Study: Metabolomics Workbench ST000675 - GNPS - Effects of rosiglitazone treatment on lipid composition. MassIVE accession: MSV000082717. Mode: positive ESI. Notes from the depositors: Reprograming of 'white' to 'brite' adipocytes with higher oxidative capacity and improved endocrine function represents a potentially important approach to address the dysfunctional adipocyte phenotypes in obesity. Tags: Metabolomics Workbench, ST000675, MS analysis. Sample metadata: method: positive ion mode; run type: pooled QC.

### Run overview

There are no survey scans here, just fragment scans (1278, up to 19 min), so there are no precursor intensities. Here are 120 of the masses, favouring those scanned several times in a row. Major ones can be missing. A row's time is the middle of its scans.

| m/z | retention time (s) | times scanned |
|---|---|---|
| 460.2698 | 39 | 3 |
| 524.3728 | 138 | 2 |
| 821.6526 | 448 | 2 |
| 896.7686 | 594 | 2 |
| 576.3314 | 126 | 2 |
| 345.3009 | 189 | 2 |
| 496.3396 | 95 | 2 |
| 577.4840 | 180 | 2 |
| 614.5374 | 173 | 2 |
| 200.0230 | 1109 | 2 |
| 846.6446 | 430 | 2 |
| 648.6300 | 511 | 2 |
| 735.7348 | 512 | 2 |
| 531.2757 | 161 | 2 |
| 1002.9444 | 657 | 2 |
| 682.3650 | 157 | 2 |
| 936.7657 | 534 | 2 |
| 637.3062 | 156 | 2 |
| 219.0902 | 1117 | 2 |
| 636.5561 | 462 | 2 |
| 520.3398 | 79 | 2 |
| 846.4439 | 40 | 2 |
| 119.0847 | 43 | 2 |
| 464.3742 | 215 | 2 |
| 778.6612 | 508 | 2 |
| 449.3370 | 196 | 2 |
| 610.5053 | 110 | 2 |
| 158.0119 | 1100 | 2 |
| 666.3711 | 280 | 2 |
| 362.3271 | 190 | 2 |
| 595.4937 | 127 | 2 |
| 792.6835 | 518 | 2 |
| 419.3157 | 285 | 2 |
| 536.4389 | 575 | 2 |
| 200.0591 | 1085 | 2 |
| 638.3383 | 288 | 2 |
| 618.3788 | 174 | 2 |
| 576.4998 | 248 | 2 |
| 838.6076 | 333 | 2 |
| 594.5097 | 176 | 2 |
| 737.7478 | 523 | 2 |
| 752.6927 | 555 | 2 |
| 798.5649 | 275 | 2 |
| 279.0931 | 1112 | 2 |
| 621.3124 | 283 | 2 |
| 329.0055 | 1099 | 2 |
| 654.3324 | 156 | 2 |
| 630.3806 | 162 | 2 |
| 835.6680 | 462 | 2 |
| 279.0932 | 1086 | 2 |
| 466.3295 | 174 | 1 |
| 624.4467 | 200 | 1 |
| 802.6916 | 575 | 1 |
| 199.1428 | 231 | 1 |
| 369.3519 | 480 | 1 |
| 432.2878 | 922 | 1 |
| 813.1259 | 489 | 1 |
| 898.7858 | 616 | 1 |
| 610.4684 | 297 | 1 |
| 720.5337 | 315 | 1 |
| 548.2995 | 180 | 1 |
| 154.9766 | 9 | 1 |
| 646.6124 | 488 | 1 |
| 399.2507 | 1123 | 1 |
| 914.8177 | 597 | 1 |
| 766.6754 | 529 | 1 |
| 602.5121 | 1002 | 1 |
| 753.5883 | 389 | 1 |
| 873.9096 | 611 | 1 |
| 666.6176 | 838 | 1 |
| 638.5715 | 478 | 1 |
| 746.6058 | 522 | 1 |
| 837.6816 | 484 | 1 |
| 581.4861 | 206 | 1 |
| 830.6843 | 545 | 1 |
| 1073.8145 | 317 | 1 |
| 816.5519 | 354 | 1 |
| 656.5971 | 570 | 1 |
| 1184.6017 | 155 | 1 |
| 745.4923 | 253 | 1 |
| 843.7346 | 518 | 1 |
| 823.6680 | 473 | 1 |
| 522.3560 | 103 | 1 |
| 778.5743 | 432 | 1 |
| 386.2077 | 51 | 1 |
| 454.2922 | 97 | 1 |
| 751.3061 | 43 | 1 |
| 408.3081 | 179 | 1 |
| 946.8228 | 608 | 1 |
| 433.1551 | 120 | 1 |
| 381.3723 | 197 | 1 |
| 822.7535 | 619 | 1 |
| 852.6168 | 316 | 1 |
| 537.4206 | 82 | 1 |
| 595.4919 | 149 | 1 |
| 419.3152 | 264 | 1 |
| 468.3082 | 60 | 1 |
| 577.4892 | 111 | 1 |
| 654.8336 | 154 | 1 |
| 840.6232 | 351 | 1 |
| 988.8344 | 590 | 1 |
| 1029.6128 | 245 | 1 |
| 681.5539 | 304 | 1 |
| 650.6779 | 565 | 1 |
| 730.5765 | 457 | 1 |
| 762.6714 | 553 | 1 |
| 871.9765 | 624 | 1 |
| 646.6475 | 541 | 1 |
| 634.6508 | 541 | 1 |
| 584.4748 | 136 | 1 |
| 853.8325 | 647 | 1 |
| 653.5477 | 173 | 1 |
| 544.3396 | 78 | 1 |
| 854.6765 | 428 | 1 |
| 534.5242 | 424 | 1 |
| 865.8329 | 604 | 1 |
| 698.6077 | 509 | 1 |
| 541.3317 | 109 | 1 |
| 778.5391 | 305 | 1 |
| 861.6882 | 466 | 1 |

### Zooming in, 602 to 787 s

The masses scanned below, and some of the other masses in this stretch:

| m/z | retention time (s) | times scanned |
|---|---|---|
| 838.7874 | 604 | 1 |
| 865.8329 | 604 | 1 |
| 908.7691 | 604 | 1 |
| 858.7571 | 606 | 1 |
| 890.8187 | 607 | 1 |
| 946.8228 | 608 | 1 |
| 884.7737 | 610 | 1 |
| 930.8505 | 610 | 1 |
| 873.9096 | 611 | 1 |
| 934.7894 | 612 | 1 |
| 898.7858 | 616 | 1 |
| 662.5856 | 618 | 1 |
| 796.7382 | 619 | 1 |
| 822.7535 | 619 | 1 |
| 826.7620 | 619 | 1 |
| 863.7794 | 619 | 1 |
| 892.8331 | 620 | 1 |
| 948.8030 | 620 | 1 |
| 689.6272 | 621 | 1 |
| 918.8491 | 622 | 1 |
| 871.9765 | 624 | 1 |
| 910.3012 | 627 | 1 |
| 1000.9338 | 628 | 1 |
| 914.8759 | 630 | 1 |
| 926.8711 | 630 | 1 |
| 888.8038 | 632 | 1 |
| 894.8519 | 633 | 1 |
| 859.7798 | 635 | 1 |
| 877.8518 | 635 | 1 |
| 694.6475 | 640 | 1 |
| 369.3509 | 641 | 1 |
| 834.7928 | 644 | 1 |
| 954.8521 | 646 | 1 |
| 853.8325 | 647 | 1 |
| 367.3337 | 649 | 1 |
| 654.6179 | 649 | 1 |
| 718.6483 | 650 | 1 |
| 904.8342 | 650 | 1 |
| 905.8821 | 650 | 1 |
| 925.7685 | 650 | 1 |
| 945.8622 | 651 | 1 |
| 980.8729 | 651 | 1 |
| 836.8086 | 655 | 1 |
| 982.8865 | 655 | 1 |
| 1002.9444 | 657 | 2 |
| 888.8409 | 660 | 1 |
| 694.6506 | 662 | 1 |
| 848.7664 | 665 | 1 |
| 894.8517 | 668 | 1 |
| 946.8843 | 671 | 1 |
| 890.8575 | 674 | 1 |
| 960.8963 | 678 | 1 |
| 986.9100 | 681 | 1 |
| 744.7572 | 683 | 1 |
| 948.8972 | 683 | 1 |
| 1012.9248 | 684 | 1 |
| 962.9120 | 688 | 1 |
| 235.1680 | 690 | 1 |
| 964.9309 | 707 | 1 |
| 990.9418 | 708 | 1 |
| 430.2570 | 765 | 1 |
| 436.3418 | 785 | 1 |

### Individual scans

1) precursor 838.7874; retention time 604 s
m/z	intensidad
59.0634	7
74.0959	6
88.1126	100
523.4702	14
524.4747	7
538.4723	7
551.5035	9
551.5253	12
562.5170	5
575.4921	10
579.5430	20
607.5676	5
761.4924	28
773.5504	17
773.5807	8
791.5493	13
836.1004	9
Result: The ion is C52H104NO6+. Estimated probability 0.97. Likely class: Glycerolipids.
Peaks: m/z 607.5676 C39H75O4+ | m/z 551.5035 C35H67O4+ | m/z 523.4702 C33H63O4+

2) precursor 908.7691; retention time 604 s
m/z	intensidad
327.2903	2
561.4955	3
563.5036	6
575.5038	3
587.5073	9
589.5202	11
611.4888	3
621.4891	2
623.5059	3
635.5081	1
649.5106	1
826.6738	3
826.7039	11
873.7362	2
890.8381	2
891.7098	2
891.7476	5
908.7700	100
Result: The ion is C58H102NO6+. Estimated probability 0.97.
Peaks: m/z 908.7700 C58H102NO6+ precursor | m/z 891.7476 C58H99O6+ loss of NH3 | m/z 873.7362 C58H97O5+ loss of H2O + NH3 | m/z 826.7039 C56H92NO3+ | m/z 649.5106 C42H67NO4+• | m/z 635.5081 C42H67O4+ | m/z 623.5059 C41H67O4+ | m/z 621.4891 C41H65O4+ | m/z 611.4888 C39H65NO4+• | m/z 589.5202 C38H69O4+ | m/z 575.5038 C37H67O4+ | m/z 563.5036 C36H67O4+ | m/z 327.2903 C20H39O3+

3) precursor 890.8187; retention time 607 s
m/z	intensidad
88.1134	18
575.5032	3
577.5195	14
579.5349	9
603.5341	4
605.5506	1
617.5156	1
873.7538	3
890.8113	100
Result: The ion is C56H108NO6+. Estimated probability 0.98. Likely class: Glycerolipids.
Peaks: m/z 890.8113 C56H108NO6+ precursor | m/z 605.5506 C39H73O4+ | m/z 603.5341 C39H71O4+ | m/z 579.5349 C37H71O4+ | m/z 577.5195 C37H69O4+ | m/z 575.5032 C37H67O4+

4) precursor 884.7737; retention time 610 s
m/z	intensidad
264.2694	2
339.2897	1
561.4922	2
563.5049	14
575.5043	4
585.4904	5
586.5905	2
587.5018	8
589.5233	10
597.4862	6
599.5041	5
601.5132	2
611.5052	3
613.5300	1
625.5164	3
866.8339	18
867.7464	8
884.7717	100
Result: triacylglycerol; TG 53:5; C56H98O6; [M+NH4]+.
Peaks: m/z 884.7717 C56H102NO6+ precursor | m/z 867.7464 C56H99O6+ loss of NH3 | m/z 625.5164 C41H69O4+ | m/z 611.5052 C40H67O4+ | m/z 599.5041 C39H67O4+ | m/z 597.4862 C39H65O4+ | m/z 589.5233 C38H69O4+ | m/z 587.5018 C38H67O4+ | m/z 586.5905 C40H76NO+ | m/z 585.4904 C38H65O4+ | m/z 575.5043 C37H67O4+ | m/z 563.5049 C36H67O4+ | m/z 561.4922 C36H65O4+ | m/z 339.2897 C21H39O3+ | m/z 264.2694 C18H34N+

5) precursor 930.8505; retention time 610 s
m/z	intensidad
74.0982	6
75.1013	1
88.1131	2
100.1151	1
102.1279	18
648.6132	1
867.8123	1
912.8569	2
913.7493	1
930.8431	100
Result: Tentative composition C59H112NO6+. A better scan would help confirm this. Estimated probability 0.73.

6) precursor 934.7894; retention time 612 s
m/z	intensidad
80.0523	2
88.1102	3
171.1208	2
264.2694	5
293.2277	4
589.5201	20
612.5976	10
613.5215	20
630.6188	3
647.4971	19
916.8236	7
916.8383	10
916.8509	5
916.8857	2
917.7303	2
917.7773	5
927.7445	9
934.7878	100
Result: The ion is C60H104NO6+.

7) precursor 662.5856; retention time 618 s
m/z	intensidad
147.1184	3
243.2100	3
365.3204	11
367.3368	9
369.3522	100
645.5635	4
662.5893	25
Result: [M+NH4]+ of CE 18:4, C45H72O2 (rule-based lipid annotation). The chain is known only by its carbons and double bonds.
Peaks: m/z 662.5893 C45H76NO2+ precursor | m/z 645.5635 C45H73O2+ loss of NH3 | m/z 369.3522 C27H45+ | m/z 367.3368 C27H43+ | m/z 365.3204 C27H41+

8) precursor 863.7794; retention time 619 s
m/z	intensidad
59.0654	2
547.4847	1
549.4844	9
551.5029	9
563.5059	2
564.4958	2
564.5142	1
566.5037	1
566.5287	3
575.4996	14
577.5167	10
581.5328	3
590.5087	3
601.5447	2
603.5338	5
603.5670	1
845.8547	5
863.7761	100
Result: Tentative composition C53H103N2O6+. Another ion of the same compound would help confirm this. Estimated probability 0.71.
Peaks: m/z 863.7761 C53H103N2O6+ precursor | m/z 603.5670 C35H75N2O5+ | m/z 575.4996 C32H67N2O6+ | m/z 564.4958 C35H66NO4+ | m/z 563.5059 C36H67O4+ | m/z 551.5029 C35H67O4+ | m/z 549.4844 C30H65N2O6+ | m/z 547.4847 C34H63N2O3+

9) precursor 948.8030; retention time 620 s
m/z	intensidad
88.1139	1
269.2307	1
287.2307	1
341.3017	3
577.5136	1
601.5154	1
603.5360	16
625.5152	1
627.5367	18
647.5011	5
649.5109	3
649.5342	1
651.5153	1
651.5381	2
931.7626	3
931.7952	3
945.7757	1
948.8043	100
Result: Level 3: TG 58:8 | C61H102O6 | [M+NH4]+.
Peaks: m/z 948.8043 C61H106NO6+ precursor | m/z 931.7952 C61H105NO5+• | m/z 651.5381 C43H71O4+ | m/z 649.5109 C42H67NO4+• | m/z 647.5011 C43H67O4+ | m/z 627.5367 C41H71O4+ | m/z 603.5360 C39H71O4+

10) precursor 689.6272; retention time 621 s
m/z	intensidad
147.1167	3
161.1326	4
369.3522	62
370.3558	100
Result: Tentative composition C48H81O2+.

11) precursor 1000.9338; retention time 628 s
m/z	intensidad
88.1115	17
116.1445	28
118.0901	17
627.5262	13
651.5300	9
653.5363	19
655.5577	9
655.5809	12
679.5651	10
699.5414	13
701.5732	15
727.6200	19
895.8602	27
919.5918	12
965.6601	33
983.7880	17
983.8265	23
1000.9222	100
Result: Low-mass fragments fit 116.1445 C7H18N+, 88.1115 C5H14N+. No confident formula. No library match.

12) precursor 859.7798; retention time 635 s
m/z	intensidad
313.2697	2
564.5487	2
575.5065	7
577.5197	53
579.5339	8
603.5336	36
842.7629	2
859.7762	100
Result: C55H103O6+; most likely C55H102O6 as [M+H]+. No structure assigned. Estimated probability 0.97. Likely class: Glycerolipids.
Peaks: m/z 859.7762 C55H103O6+ precursor | m/z 603.5336 C39H71O4+ | m/z 579.5339 C37H71O4+ | m/z 577.5197 C37H69O4+ | m/z 575.5065 C37H67O4+

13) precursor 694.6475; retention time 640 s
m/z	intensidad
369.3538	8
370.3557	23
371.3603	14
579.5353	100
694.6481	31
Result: Tentative composition C47H84NO2+. Estimated probability 0.68.
Peaks: m/z 694.6481 C47H84NO2+ precursor | m/z 579.5353 C40H69NO+• | m/z 369.3538 C27H45+

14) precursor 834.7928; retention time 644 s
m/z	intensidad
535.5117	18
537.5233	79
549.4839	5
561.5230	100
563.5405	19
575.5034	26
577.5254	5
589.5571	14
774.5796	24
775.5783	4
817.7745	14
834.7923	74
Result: C53H104NO5+; most likely C53H100O5 as [M+NH4]+. No structure assigned. Estimated probability 0.99. Likely class: Glycerolipids.
Peaks: m/z 834.7923 C53H104NO5+ precursor | m/z 589.5571 C39H73O3+ | m/z 563.5405 C37H71O3+ | m/z 561.5230 C37H69O3+ | m/z 537.5233 C35H69O3+ | m/z 535.5117 C35H67O3+

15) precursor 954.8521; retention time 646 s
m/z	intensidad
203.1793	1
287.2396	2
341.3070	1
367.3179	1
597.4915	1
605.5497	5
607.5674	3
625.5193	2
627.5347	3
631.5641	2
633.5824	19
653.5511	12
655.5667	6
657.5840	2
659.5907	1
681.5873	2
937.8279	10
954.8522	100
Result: Level 3: TG 58:5 | C61H108O6 | [M+NH4]+.
Peaks: m/z 954.8522 C61H112NO6+ precursor | m/z 937.8279 C61H109O6+ loss of NH3 | m/z 681.5873 C45H77O4+ | m/z 657.5840 C43H77O4+ | m/z 655.5667 C43H75O4+ | m/z 653.5511 C43H73O4+ | m/z 633.5824 C41H77O4+ | m/z 631.5641 C41H75O4+ | m/z 627.5347 C41H71O4+ | m/z 625.5193 C41H69O4+ | m/z 607.5674 C39H75O4+ | m/z 605.5497 C39H73O4+ | m/z 597.4915 C39H65O4+ | m/z 341.3070 C21H41O3+ | m/z 203.1793 C15H23+

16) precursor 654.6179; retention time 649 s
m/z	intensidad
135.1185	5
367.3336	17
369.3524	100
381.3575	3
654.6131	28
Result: [M+NH4]+ of CE 17:1, C44H76O2 (rule-based lipid annotation).
Peaks: m/z 654.6131 C44H80NO2+ precursor | m/z 369.3524 C27H45+

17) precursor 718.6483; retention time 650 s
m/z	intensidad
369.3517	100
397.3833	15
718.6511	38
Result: Lipid: CE 22:4 (C49H80O2, [M+NH4]+).
Peaks: m/z 718.6511 C49H84NO2+ precursor | m/z 397.3833 C29H49+ | m/z 369.3517 C27H45+

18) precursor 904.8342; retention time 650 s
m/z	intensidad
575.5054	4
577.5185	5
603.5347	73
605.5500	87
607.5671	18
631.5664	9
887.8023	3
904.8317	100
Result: [M+NH4]+ of TG 54:2, C57H106O6 (rule-based lipid annotation).
Peaks: m/z 904.8317 C57H110NO6+ precursor | m/z 631.5664 C41H75O4+ | m/z 607.5671 C39H75O4+ | m/z 605.5500 C39H73O4+ | m/z 603.5347 C39H71O4+ | m/z 577.5185 C37H69O4+ | m/z 575.5054 C37H67O4+

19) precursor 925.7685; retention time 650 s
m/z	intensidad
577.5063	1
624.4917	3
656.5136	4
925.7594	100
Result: Appears at about the same time as scan 18, and the two masses fit one molecule, C57H106O6, as [M+NH4]+ there and [M+K]+ here. The ion is then C57H106KO6+.
Peaks: m/z 925.7594 C57H106KO6+ precursor | m/z 656.5136 C40H73KO4+• | m/z 624.4917 C39H69KO3+•

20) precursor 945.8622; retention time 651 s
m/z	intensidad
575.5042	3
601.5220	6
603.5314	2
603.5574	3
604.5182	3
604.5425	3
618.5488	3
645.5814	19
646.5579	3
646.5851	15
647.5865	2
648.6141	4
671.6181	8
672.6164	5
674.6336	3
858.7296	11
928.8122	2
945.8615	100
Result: The ion is C59H113N2O6+. Another ion of the same compound would help confirm this. Estimated probability 0.96.
Peaks: m/z 945.8615 C59H113N2O6+ precursor | m/z 672.6164 C40H82NO6+ | m/z 671.6181 C41H83O6+ | m/z 646.5579 C41H74O5+• | m/z 618.5488 C39H72NO4+ | m/z 604.5182 C37H68N2O4+• | m/z 603.5574 C36H75O6+ | m/z 601.5220 C39H69O4+

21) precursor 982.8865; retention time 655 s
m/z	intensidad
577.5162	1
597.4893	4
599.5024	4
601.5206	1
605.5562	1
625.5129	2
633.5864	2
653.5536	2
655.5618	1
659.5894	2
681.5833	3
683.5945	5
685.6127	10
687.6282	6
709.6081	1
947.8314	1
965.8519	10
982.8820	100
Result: The ion is C63H116NO6+. Estimated probability 0.99.
Peaks: m/z 982.8820 C63H116NO6+ precursor | m/z 965.8519 C63H113O6+ loss of NH3 | m/z 687.6282 C45H83O4+ | m/z 685.6127 C45H81O4+ | m/z 683.5945 C45H79O4+ | m/z 681.5833 C45H77O4+ | m/z 659.5894 C42H77NO4+• | m/z 653.5536 C43H73O4+ | m/z 605.5562 C42H71NO+• | m/z 601.5206 C39H69O4+ | m/z 599.5024 C39H67O4+ | m/z 597.4893 C39H65O4+ | m/z 577.5162 C37H69O4+

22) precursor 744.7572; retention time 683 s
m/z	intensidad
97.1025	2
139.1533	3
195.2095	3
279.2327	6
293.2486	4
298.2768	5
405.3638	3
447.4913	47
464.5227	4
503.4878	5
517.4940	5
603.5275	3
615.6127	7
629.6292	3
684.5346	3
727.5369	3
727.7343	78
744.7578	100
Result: C50H98NO2+; most likely C50H94O2 as [M+NH4]+. No structure assigned. Estimated probability 0.79.
Candidates for C50H94O2 [M+NH4]+, with the chance of each: dotriacontyl (9Z,12Z,15Z)-octadeca-9,12,15-trienoate, CCC=CCC=CCC=CCCCCCCCC(=O)OCCCCCCCCCCCCCCCCCCCCCCCCCCCCCCCC 28% | CCC=CCC=CCC=CCCCCCCCC(=O)OCCCCCCCCCCCCCCCCCCCCCCCCCCCCC(C)CC 8% | CCC=CCC=CCC=CCCCCCCCC(=O)OCCCCCCCCCCCCCCCCCCCCCCCCCCCCCC(C)C 7% | none of these 57%
Peaks: m/z 744.7578 C50H98NO2+ precursor | m/z 727.7343 C50H95O2+ loss of NH3 | m/z 615.6127 C42H79O2+ | m/z 464.5227 C32H66N+ | m/z 447.4913 C32H63+ | m/z 293.2486 C19H33O2+ | m/z 279.2327 C18H31O2+

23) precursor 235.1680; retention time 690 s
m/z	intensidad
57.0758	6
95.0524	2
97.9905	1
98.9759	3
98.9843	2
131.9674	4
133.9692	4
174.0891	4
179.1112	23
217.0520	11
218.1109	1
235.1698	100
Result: Tentative composition C15H23O2+. A better scan would help confirm this.

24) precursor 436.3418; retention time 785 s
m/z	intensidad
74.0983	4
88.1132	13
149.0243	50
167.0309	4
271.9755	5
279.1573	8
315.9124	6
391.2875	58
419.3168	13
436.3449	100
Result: The ion is C26H46NO4+. Estimated probability 1.00. Likely class: Benzene and substituted derivatives.
Peaks: m/z 436.3449 C26H46NO4+ precursor | m/z 419.3168 C26H43O4+ loss of NH3 | m/z 391.2875 C24H39O4+ loss of C2H7N | m/z 149.0243 C8H5O3+

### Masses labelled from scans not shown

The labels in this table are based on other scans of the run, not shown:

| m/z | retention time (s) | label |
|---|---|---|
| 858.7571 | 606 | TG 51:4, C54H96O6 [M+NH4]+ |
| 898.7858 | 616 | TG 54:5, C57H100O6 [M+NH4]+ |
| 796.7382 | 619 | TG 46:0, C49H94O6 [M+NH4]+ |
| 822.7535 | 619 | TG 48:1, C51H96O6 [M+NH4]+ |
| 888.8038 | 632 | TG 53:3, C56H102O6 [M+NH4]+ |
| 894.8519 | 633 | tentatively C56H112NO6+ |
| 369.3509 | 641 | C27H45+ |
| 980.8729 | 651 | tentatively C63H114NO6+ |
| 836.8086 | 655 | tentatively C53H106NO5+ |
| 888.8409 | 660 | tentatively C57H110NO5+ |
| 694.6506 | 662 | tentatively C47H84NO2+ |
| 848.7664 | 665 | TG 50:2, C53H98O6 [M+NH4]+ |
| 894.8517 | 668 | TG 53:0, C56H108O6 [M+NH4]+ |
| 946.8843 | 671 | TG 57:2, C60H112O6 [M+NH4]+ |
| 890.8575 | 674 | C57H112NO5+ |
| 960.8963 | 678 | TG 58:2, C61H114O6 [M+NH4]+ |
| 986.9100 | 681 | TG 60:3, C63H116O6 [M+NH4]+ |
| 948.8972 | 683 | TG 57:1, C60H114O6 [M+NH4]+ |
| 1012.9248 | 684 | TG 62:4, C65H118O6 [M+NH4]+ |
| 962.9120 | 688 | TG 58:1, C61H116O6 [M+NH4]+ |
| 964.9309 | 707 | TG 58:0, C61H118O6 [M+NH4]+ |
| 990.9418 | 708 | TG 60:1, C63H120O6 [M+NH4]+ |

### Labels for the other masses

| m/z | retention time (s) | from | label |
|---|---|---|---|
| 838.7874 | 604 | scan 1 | C52H104NO6+ |
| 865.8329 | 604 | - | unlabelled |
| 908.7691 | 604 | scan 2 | C58H102NO6+ |
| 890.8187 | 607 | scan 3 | C56H108NO6+ |
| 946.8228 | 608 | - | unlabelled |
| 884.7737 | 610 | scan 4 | TG 53:5, C56H98O6 [M+NH4]+ |
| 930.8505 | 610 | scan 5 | tentatively C59H112NO6+ |
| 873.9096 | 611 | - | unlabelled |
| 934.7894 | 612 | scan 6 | probably C60H104NO6+ |
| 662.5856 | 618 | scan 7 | CE 18:4, C45H72O2 [M+NH4]+ |
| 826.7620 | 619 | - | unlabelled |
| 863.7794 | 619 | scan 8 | tentatively C53H103N2O6+ |
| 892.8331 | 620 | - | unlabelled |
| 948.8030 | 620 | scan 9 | TG 58:8, C61H102O6 [M+NH4]+ |
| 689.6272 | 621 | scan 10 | tentatively C48H81O2+ |
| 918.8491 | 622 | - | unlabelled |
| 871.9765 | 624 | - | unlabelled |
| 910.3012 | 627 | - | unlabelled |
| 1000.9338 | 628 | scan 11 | unlabelled |
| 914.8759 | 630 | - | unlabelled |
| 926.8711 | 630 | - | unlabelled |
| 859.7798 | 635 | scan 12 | probably C55H102O6 [M+H]+ |
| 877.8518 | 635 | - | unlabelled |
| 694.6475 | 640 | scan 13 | tentatively C47H84NO2+ |
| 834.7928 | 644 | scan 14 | probably C53H100O5 [M+NH4]+ |
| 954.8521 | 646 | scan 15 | TG 58:5, C61H108O6 [M+NH4]+ |
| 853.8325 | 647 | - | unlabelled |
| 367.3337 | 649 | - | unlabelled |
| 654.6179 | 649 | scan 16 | CE 17:1, C44H76O2 [M+NH4]+ |
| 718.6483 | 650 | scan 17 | CE 22:4, C49H80O2 [M+NH4]+ |
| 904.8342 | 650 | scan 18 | TG 54:2, C57H106O6 [M+NH4]+ |
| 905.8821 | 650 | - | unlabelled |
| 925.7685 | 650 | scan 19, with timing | probably [M+K]+ of the molecule that gives 904.8342 (TG 54:2) |
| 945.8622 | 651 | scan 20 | probably C59H113N2O6+ |
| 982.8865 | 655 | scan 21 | C63H116NO6+ |
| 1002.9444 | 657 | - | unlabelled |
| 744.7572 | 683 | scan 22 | probably C50H94O2 [M+NH4]+ |
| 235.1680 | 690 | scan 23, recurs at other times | tentatively C15H23O2+ (perhaps background, or a peak's tail) |
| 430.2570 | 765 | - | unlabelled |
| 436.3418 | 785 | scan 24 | C26H46NO4+ |

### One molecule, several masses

- At 650 s, 2 masses probably come from one molecule, TG 54:2 (C57H106O6): 904.8342 [M+NH4]+ and 925.7685 [M+K]+.